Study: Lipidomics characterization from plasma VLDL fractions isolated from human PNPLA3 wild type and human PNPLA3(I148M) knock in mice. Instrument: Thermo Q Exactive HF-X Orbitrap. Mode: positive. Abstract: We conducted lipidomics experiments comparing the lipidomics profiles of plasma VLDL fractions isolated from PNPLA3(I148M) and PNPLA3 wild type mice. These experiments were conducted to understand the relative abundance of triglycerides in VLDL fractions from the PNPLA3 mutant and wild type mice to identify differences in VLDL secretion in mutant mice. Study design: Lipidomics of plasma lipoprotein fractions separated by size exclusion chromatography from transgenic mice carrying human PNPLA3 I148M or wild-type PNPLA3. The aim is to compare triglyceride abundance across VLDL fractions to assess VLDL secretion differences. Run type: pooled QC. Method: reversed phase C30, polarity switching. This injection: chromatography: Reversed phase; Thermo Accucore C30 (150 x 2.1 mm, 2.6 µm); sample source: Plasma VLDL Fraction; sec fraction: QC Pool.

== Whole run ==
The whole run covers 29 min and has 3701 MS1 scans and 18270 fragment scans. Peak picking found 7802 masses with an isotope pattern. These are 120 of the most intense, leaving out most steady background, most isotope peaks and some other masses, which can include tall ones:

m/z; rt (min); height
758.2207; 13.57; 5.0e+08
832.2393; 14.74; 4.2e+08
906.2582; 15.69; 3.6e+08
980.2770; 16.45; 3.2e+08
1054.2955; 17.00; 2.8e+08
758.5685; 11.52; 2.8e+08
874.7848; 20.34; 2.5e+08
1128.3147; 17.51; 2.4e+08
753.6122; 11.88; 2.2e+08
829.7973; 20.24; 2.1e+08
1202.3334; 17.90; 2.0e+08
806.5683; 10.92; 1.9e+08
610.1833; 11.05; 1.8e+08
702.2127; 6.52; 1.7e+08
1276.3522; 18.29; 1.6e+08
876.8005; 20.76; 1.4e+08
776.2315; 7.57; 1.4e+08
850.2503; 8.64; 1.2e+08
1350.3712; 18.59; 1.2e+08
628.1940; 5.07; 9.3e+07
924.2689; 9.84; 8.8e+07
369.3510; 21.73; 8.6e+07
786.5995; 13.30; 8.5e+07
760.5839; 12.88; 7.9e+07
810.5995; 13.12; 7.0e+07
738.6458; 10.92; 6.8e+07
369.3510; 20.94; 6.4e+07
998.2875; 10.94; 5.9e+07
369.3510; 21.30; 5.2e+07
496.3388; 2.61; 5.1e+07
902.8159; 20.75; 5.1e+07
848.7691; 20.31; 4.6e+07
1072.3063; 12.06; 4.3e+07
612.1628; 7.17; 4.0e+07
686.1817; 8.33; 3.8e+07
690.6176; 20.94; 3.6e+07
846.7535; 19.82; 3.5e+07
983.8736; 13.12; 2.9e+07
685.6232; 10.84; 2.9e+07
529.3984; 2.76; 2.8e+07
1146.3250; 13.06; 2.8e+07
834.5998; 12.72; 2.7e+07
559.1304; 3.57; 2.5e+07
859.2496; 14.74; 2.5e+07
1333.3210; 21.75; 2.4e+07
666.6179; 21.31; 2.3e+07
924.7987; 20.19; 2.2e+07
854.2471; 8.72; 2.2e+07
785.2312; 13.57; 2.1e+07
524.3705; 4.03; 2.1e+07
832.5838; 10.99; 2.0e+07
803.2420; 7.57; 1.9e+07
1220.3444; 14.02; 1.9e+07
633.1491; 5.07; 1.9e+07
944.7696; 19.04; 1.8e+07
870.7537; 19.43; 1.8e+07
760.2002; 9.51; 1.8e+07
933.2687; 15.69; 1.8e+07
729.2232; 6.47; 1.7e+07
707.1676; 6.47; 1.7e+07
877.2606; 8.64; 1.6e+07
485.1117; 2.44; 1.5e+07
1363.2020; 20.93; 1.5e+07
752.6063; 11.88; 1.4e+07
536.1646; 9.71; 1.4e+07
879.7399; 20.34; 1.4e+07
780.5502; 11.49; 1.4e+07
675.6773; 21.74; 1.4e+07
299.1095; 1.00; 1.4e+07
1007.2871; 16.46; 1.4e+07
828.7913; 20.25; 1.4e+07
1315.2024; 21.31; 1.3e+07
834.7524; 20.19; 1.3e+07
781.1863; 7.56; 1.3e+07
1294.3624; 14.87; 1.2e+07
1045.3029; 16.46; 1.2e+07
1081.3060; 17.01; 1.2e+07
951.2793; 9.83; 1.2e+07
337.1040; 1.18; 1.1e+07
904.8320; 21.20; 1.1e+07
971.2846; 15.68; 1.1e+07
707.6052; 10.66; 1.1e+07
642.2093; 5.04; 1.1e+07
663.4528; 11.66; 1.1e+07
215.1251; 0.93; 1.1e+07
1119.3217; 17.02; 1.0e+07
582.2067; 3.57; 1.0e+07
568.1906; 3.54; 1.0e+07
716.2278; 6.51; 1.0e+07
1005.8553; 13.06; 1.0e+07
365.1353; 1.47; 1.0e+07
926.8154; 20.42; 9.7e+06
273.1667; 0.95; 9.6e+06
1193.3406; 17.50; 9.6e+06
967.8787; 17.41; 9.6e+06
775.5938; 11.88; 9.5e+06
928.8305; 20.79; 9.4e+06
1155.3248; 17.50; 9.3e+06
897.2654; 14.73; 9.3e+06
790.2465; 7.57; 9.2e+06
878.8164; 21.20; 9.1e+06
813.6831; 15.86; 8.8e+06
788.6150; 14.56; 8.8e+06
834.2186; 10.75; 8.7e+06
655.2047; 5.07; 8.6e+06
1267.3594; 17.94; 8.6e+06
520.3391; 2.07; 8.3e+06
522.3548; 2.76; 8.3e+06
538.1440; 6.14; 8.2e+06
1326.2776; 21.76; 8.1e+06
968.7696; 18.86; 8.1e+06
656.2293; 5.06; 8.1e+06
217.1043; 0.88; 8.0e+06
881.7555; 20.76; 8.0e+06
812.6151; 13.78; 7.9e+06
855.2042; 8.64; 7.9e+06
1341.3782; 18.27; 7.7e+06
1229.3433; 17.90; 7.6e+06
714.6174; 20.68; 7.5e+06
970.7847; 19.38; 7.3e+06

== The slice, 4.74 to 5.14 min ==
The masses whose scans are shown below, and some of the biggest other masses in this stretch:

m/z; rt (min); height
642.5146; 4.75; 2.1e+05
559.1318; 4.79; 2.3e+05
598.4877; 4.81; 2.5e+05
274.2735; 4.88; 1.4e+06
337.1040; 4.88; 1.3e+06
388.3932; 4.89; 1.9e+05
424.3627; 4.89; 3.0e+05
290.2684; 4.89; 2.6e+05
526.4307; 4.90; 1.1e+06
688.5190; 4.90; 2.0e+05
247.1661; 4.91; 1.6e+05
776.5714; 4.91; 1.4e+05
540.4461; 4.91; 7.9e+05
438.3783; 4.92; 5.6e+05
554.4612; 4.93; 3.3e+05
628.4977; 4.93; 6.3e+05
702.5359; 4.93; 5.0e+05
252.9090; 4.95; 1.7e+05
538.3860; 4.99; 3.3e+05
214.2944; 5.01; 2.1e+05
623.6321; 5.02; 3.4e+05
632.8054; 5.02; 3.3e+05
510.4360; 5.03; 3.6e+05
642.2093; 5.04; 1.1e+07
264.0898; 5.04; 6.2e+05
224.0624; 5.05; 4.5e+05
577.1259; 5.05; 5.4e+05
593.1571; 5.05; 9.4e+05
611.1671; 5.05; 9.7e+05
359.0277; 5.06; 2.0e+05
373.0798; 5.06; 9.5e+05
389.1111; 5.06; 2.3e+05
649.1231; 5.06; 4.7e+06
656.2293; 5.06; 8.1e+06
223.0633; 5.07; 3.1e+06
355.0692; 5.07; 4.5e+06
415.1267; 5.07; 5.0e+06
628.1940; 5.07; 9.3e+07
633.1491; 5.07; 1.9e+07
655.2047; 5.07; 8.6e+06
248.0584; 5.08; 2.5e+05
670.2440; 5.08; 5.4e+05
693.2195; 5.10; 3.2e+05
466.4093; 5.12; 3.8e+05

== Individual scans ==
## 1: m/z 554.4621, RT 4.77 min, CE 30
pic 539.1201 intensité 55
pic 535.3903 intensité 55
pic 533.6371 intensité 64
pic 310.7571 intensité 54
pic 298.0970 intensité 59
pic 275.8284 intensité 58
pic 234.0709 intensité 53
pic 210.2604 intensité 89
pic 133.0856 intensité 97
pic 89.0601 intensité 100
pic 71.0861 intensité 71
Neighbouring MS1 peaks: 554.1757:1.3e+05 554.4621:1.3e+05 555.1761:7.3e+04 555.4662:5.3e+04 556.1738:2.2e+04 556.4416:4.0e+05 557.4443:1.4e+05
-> Best ion formula, uncertain: C29H64NO8+. Much of the strong signal is not assigned to this ion. The spectrum may be mixed.

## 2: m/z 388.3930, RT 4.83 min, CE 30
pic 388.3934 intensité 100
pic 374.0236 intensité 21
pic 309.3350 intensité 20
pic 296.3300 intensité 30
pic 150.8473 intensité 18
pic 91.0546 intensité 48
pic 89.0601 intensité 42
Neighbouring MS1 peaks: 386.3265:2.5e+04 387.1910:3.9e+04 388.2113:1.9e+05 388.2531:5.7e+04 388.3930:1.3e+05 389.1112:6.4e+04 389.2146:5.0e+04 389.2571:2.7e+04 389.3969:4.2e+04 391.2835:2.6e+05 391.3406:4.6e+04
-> [M]+ of C27H50N: N-Benzyldimethylstearyl ammonium, CCCCCCCCCCCCCCCCCC[N+](C)(C)Cc1ccccc1, or an isomer much like it. The spectrum may be mixed.

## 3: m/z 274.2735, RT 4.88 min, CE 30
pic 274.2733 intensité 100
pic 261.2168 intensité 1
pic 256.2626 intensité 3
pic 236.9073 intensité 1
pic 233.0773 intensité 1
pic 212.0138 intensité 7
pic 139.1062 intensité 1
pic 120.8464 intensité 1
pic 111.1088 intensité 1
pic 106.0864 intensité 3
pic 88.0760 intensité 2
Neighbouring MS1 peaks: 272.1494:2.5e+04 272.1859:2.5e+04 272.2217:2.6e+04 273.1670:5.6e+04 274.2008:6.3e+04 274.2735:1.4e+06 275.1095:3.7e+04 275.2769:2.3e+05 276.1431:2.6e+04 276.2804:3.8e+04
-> Ion formula C16H36NO2+; adduct and structure open.

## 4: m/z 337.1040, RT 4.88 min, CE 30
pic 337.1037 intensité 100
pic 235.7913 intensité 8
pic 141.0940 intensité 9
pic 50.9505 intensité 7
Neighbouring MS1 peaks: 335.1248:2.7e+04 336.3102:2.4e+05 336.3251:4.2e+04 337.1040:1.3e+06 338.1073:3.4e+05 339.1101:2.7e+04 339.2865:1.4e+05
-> Best ion formula, uncertain: C18H18NaO5+. Another ion of the same compound would help confirm this.

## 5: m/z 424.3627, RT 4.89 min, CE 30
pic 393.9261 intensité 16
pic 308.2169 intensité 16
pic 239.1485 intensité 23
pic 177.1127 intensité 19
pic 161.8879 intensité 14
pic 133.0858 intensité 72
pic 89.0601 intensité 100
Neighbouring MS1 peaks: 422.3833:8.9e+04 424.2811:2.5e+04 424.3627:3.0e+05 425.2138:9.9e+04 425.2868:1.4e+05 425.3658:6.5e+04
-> Likely Laureth-5, CCCCCCCCCCCCOCCOCCOCCOCCOCCO or a close isomer (C22H46O6, [M+NH4]+).
Fragment ions: 239.1485 = C10H23O6+
Structure candidates for C22H46O6 [M+NH4]+, most likely first: Laureth-5, CCCCCCCCCCCCOCCOCCOCCOCCOCCO (0.47); CCCCCCCCCCC(C)OCCOCCOCCOCCOCCO (0.17); CCCCCCCCCC(CC)OCCOCCOCCOCCOCCO (0.09); CCCCCCCC(CCCC)OCCOCCOCCOCCOCCO (0.04); other (0.23)

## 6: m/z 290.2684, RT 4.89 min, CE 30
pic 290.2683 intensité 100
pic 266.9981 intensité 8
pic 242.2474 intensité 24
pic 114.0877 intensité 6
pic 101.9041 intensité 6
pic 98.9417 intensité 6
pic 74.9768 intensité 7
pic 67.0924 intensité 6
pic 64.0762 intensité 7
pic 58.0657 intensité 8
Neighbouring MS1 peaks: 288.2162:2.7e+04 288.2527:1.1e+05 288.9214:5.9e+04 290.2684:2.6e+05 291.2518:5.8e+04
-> Best ion formula, uncertain: C16H36NO3+.

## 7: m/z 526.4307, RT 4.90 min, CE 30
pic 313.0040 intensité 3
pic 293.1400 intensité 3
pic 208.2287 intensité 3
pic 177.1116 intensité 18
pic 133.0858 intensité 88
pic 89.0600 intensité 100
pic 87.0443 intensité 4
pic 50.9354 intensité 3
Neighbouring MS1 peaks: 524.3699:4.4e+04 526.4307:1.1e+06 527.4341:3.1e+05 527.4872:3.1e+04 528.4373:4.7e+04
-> Ion C27H60NO8+, likely [M+NH4]+ of C27H56O8; structure open.
Fragment ions: 87.0443 = C4H7O2+
Structure candidates for C27H56O8 [M+NH4]+, most likely first: CCCCCCCCCCCCCOCCOCCOCCOCCOCCOCCOCCO (0.19); CCCCCCCCCCCC(C)OCCOCCOCCOCCOCCOCCOCCO (in silico) (0.10); other (0.71)

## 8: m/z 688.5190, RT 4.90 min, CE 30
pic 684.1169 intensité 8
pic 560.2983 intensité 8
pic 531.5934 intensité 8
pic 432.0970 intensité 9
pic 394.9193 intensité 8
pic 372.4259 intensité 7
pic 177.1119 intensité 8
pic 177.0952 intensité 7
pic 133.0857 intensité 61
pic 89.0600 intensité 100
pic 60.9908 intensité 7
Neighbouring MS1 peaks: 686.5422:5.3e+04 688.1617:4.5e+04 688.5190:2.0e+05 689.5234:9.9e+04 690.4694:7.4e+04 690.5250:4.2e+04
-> Low-mass fragments fit 133.0857 C6H13O3+, 89.0600 C4H9O2+. Possible markers: 133.0857 (polyethylene glycol unit), 89.0600 (polyethylene glycol unit).

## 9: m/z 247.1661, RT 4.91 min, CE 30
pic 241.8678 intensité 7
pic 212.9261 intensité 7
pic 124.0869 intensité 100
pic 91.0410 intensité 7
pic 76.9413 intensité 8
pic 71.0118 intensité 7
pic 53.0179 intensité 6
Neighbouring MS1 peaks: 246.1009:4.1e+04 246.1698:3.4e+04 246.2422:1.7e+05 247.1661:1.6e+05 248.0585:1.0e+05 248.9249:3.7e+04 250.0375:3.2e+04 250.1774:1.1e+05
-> The ion at 124.0869 would be the monomer if this is a proton-bound dimer. Low-mass fragments fit 124.0869 C6H10N3+. Formula candidates: C12H19N6+ 0.10.

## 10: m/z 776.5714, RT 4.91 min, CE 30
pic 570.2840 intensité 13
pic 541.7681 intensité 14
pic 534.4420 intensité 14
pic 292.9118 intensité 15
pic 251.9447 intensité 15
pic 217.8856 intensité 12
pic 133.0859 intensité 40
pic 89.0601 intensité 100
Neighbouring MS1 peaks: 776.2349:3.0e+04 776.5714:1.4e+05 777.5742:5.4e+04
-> Low-mass fragments fit 133.0859 C6H13O3+, 89.0601 C4H9O2+. Possible markers: 133.0859 (polyethylene glycol unit), 89.0601 (polyethylene glycol unit).

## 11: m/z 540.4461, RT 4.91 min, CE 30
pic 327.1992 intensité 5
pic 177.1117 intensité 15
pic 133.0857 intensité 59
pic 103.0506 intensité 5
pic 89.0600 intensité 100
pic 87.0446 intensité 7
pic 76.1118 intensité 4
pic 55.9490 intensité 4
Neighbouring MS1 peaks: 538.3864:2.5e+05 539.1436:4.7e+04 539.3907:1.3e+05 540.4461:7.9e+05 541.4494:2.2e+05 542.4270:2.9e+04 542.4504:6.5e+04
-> Tentatively CCCCCCCCCCCCCCOCCOCCOCCOCCOCCOCCOCCO or a related isomer (C28H58O8, [M+NH4]+).
Fragment ions: 87.0446 = C4H7O2+
Structure candidates for C28H58O8 [M+NH4]+, most likely first: CCCCCCCCCCCCCCOCCOCCOCCOCCOCCOCCOCCO (0.36); other (0.64)

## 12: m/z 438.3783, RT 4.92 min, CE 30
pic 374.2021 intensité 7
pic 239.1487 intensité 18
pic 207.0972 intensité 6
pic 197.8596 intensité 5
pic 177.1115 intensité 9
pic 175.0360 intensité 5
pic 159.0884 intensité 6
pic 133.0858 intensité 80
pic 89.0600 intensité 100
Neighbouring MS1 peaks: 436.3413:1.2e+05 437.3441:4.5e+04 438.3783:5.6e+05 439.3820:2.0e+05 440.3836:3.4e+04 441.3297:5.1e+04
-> Ion C23H52NO6+, likely [M+NH4]+ of C23H48O6; structure open.
Fragment ions: 239.1487 = C10H23O6+
Structure candidates for C23H48O6 [M+NH4]+, most likely first: 2-[2-[2-[2-(2-tridecoxyethoxy)ethoxy]ethoxy]ethoxy]ethanol, CCCCCCCCCCCCCOCCOCCOCCOCCOCCO (0.13); CCCCCCCCCCCC(C)OCCOCCOCCOCCOCCO (in silico) (0.08); CCCCCCCC(CCCCC)OCCOCCOCCOCCOCCO (0.03); other (0.76)

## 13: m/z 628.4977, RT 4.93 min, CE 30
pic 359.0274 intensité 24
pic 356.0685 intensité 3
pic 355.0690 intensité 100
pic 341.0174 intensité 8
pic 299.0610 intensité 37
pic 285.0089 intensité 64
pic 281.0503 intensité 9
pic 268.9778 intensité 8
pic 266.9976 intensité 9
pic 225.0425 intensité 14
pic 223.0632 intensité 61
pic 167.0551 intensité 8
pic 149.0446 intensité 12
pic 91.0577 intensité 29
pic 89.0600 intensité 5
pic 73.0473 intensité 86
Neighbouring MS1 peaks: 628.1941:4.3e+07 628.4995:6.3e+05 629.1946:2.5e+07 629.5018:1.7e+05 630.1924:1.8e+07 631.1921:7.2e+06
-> Likely siloxane background ion. The spectrum may be mixed.

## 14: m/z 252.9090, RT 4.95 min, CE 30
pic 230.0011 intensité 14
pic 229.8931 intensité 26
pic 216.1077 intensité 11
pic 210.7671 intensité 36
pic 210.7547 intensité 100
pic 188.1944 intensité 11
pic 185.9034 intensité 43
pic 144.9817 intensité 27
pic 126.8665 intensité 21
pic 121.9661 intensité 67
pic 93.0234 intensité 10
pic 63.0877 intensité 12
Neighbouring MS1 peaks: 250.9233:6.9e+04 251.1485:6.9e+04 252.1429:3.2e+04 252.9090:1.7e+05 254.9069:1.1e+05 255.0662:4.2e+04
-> Likely inorganic or metal-containing ion.

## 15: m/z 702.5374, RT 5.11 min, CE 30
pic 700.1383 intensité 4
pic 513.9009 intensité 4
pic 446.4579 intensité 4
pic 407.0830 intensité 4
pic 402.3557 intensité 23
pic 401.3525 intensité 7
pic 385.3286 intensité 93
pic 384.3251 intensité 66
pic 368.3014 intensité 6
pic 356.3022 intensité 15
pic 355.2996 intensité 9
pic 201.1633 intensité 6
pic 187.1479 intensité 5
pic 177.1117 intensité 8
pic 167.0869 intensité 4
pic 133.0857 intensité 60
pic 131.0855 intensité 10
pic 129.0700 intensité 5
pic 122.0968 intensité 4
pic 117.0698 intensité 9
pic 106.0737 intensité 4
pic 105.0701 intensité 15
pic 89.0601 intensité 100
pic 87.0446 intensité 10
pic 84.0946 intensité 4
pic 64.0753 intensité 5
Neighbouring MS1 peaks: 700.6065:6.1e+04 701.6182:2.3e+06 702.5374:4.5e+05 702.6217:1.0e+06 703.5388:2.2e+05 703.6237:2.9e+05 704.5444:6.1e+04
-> Low-mass fragments fit 133.0857 C6H13O3+, 131.0855 C10H11+, 129.0700 C10H9+, 117.0698 C9H9+, 105.0701 C8H9+, 89.0601 C4H9O2+, 87.0446 C4H7O2+. Possible markers: 133.0857 (polyethylene glycol unit), 89.0601 (polyethylene glycol unit). The spectrum may be mixed.

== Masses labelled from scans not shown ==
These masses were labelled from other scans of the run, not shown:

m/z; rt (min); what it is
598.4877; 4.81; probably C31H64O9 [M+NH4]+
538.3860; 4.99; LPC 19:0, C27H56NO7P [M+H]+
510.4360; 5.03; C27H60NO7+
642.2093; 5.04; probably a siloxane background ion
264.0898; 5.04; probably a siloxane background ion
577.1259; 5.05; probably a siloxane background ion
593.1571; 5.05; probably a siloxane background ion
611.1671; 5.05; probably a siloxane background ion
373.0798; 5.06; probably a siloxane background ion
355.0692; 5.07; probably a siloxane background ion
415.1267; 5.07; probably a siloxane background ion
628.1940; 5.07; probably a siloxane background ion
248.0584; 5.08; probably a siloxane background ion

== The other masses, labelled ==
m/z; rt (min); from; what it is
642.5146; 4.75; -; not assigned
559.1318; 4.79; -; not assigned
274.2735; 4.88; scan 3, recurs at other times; probably C16H36NO2+ (perhaps background, or a peak's tail)
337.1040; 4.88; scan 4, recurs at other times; tentatively C18H18NaO5+ (perhaps background, or a peak's tail)
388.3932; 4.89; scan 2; likely N-Benzyldimethylstearyl ammonium or an isomer, C27H50N [M]+ (the spectrum may be mixed), usually a lab contaminant
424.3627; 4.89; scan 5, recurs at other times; likely Laureth-5 or an isomer, C22H46O6 [M+NH4]+, usually a lab contaminant (perhaps background, or a peak's tail)
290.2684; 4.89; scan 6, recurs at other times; tentatively C16H36NO3+ (perhaps background, or a peak's tail)
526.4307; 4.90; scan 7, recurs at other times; probably C27H56O8 [M+NH4]+ (perhaps background, or a peak's tail)
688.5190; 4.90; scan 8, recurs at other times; not assigned (perhaps background, or a peak's tail)
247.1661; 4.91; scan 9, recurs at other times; not assigned (perhaps background, or a peak's tail)
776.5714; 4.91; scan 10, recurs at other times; not assigned (perhaps background, or a peak's tail)
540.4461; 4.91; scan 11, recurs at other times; tentatively CCCCCCCCCCCCCCOCCOCCOCCOCCOCCOCCOCCO or an isomer, C28H58O8 [M+NH4]+, usually a lab contaminant (perhaps background, or a peak's tail)
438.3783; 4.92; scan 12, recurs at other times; probably C23H48O6 [M+NH4]+ (perhaps background, or a peak's tail)
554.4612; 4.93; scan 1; tentatively C29H64NO8+ (the spectrum may be mixed)
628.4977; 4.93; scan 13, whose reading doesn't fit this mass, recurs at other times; not assigned (perhaps background, or a peak's tail)
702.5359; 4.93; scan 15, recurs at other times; not assigned (perhaps background, or a peak's tail)
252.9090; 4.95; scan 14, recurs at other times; probably an inorganic or metal-containing ion (perhaps background, or a peak's tail)
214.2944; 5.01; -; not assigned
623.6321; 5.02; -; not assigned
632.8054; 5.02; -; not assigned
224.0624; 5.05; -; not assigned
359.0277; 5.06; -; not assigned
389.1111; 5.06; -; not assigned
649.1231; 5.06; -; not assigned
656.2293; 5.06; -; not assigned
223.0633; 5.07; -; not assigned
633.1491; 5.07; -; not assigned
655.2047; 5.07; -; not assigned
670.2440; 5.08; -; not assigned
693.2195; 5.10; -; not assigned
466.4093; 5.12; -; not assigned